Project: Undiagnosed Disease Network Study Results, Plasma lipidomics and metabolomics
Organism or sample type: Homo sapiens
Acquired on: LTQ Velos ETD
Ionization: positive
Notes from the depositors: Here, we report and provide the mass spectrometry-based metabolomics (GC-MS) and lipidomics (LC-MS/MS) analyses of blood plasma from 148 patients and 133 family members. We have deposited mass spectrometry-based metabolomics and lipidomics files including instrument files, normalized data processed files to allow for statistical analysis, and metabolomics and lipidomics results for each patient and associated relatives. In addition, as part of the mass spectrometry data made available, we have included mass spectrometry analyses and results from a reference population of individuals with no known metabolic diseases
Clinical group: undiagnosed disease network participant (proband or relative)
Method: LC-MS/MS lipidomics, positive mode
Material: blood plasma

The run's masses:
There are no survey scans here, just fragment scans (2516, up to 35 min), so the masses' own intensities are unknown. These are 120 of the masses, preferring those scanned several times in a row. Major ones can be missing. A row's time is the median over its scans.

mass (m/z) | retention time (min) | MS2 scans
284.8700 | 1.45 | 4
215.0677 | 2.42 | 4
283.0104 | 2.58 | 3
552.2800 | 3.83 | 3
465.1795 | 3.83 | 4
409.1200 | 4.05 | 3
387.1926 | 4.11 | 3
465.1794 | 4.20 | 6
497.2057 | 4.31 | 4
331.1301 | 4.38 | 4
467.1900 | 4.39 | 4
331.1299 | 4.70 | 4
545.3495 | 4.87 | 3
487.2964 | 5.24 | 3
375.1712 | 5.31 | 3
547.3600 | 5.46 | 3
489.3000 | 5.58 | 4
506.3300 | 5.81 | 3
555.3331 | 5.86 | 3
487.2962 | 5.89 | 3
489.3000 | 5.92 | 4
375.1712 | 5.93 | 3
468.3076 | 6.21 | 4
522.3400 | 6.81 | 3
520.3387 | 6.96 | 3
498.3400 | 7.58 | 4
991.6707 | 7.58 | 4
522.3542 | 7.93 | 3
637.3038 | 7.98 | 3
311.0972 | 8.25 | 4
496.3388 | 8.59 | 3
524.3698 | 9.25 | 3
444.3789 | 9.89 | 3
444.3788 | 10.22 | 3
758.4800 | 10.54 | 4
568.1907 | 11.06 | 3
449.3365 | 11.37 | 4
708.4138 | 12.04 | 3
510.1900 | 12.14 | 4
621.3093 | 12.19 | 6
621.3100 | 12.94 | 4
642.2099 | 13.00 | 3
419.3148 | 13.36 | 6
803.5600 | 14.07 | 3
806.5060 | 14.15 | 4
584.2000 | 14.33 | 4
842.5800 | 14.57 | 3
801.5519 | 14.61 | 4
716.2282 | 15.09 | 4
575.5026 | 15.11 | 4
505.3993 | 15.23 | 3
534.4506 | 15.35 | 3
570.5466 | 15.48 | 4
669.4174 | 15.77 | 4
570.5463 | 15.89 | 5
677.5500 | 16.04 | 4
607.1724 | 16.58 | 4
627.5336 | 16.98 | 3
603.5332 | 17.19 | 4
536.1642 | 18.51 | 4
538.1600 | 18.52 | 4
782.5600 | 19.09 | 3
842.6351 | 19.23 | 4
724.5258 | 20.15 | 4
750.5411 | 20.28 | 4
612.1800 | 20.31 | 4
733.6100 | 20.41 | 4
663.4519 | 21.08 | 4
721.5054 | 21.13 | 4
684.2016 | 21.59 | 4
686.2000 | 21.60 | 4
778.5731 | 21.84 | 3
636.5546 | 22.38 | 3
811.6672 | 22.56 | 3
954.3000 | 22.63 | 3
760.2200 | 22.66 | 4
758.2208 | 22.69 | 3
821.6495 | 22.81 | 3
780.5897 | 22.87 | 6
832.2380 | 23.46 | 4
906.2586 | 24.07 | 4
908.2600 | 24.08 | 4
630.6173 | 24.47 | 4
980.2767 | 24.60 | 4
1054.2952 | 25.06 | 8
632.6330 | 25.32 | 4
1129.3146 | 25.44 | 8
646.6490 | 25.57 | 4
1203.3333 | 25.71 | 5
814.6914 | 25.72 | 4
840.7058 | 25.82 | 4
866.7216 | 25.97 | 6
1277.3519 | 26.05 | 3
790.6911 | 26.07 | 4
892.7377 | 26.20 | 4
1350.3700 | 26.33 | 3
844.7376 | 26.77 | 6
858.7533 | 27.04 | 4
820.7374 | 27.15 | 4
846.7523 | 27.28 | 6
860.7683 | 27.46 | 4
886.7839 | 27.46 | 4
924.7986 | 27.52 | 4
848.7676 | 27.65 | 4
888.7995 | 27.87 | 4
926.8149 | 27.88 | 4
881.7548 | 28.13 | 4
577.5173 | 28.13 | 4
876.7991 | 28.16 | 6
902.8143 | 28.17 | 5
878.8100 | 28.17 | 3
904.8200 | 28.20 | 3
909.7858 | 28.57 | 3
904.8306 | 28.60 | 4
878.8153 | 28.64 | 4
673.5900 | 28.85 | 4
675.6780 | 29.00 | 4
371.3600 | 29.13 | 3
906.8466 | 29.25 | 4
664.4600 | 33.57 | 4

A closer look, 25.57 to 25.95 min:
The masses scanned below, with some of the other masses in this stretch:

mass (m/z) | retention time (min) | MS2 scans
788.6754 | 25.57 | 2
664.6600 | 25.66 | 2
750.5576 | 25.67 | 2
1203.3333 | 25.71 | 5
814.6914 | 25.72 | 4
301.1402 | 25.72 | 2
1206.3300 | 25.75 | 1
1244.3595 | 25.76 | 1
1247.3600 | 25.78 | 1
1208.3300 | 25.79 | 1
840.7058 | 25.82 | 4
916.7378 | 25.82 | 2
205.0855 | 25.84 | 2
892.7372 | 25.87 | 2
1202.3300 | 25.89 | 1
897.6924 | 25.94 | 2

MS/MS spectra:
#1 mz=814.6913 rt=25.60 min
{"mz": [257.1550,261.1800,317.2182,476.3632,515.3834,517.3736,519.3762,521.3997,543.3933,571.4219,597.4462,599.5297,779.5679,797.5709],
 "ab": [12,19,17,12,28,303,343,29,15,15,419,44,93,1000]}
Ion formula probably C51H92NO6+. This scan alone may not settle the call. Much of the strong signal is not assigned to this ion.

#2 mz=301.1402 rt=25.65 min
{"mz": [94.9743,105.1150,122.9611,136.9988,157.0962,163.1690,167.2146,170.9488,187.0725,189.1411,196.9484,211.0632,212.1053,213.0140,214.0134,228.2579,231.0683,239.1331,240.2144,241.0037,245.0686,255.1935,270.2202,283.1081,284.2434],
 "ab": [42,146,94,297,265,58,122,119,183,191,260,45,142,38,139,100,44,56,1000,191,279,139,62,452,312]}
Ion formula probably C16H22NaO4+. This scan alone may not settle the call.

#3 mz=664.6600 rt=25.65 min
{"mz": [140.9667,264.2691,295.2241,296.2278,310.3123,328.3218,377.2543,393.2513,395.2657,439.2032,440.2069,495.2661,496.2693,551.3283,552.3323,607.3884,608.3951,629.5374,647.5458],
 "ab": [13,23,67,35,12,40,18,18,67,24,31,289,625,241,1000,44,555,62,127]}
Ion formula probably C43H86NO3+. Much of the strong signal is not assigned to this ion.

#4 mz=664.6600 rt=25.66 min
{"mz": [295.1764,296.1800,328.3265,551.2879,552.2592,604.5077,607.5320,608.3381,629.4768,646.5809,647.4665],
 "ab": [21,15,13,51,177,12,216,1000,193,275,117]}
Ion formula probably C43H86NO3+. This scan alone may not settle the call. Much of the strong signal is not assigned to this ion.

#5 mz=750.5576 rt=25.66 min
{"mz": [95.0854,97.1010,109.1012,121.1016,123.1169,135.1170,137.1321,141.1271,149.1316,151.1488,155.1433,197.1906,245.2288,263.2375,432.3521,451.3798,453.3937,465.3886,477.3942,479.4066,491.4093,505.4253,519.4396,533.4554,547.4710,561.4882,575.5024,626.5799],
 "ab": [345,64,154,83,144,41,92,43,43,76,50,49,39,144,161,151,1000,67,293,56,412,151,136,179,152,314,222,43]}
By mass alone: 137.1321 C10H17+, 123.1169 C9H15+, 121.1016 C9H13+, 109.1012 C8H13+, 97.1010 C7H13+, 95.0854 C7H11+. Formula: undetermined. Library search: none.

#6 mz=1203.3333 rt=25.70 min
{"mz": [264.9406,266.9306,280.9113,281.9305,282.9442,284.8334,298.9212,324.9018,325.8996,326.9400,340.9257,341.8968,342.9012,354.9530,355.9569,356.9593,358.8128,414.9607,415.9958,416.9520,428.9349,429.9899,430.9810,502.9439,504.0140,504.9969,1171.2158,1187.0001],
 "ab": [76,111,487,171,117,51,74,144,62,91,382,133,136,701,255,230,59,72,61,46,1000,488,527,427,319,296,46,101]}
Reads as siloxane background ion. This scan alone may not settle the call. (p = 0.93)

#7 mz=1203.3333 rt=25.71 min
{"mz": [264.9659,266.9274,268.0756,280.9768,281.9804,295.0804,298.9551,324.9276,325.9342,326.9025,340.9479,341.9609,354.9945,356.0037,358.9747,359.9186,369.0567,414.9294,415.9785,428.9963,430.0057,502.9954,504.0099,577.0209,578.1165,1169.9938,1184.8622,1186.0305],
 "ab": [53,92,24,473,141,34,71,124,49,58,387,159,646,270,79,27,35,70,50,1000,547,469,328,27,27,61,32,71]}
Reads as siloxane background ion. This scan alone may not settle the call. (p = 0.93)

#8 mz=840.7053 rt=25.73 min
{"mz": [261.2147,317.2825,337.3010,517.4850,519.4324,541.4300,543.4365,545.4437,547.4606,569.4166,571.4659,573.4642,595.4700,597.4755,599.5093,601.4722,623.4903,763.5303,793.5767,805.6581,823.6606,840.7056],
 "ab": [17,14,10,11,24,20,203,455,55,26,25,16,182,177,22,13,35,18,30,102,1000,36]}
Composition C53H94NO6+; not identified further. This scan alone may not settle the call.

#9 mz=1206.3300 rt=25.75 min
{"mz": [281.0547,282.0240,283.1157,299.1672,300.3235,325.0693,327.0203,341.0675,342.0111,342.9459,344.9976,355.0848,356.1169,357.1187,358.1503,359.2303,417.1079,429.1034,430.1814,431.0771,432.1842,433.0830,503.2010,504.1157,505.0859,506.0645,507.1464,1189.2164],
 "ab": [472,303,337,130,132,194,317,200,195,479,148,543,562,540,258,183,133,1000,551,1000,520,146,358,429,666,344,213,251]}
Reads as siloxane background ion. This scan alone may not settle the call. (p = 0.93)

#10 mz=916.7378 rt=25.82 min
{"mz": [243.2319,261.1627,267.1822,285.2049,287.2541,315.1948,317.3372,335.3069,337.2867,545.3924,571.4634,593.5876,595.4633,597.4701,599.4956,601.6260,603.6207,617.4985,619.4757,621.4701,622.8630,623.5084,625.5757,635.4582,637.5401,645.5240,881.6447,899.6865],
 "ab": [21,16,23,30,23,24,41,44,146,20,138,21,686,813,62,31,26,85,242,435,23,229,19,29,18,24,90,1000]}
Ion formula probably C59H98NO6+. This scan alone may not settle the call.

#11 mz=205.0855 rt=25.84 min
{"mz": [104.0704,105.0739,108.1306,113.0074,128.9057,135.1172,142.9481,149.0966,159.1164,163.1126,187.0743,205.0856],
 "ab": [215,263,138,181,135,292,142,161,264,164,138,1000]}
Ion formula probably C12H13O3+.

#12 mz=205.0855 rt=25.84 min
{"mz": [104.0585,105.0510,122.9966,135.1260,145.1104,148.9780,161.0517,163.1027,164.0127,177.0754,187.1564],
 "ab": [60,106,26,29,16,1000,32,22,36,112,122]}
Composition C12H13O3+; not identified further. This scan alone may not settle the call. Much of the strong signal is not assigned to this ion.

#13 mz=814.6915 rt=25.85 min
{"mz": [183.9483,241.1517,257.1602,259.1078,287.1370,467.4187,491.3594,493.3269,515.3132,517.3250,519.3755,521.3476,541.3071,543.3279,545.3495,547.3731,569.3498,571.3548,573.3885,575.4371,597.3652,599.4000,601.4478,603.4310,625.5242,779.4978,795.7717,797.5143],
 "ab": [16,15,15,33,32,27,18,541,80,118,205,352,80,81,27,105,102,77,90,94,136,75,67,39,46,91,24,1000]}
Composition C51H92NO6+; not identified further. This scan alone may not settle the call. Much of the strong signal is not assigned to this ion.

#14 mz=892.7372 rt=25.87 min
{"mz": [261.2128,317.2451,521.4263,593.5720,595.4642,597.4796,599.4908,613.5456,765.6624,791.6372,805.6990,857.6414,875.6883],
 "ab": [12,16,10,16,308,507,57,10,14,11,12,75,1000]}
Composition C57H98NO6+; not identified further. Much of the strong signal is not assigned to this ion.

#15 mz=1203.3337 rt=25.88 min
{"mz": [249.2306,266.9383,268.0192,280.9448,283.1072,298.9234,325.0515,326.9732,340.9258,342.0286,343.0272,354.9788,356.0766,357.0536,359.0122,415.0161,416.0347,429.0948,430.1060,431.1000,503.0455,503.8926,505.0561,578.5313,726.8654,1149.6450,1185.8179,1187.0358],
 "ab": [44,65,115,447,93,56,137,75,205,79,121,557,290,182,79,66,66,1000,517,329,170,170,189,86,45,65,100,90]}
Reads as siloxane background ion. This scan alone may not settle the call. (p = 0.93)

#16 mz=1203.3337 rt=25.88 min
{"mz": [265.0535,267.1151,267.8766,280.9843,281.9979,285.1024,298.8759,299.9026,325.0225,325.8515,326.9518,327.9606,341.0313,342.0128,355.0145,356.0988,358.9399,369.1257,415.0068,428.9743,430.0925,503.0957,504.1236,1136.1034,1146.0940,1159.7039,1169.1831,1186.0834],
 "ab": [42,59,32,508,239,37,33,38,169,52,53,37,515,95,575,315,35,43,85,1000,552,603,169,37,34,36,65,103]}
Reads as siloxane background ion. This scan alone may not settle the call. (p = 0.93)

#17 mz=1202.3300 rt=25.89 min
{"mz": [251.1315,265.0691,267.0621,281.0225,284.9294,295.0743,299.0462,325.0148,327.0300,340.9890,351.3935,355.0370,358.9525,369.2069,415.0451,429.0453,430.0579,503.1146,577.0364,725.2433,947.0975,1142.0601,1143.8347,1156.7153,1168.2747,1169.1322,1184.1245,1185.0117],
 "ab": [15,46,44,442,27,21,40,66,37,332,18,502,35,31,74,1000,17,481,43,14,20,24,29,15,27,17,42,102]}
Reads as siloxane background ion. This scan alone may not settle the call. (p = 0.93)

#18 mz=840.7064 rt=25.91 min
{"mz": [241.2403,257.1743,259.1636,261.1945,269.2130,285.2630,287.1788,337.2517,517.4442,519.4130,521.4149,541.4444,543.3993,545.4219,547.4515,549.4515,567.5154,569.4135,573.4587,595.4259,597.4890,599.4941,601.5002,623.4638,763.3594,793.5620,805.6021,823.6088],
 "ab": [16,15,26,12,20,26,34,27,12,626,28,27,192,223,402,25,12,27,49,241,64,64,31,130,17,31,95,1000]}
Ion formula probably C53H94NO6+. Much of the strong signal is not assigned to this ion.

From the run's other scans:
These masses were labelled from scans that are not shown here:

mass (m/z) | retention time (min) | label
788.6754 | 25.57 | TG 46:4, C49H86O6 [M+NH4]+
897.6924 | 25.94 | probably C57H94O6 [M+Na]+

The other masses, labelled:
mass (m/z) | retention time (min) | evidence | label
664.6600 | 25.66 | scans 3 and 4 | tentatively C43H86NO3+ (the spectrum may be mixed)
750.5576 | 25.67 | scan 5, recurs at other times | no label (perhaps background, or a peak's tail)
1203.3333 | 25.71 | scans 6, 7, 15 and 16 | probably a siloxane background ion
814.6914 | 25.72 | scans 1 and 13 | tentatively C51H92NO6+ (the spectrum may be mixed)
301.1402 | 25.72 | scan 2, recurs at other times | tentatively C16H22NaO4+ (perhaps background, or a peak's tail)
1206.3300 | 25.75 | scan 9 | probably a siloxane background ion
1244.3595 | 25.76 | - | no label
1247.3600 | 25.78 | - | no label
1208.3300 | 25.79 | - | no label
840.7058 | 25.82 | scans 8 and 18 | probably C53H94NO6+
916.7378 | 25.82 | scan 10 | tentatively C59H98NO6+
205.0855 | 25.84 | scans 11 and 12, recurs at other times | tentatively C12H13O3+ (perhaps background, or a peak's tail)
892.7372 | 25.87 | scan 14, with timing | probably [M+NH4]+ of the molecule that gives 897.6924 (C57H94O6)
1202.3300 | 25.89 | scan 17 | probably a siloxane background ion

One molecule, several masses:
- At 25.94 min, 2 masses probably come from one molecule, C57H94O6: 897.6924 [M+Na]+ and 892.7372 [M+NH4]+.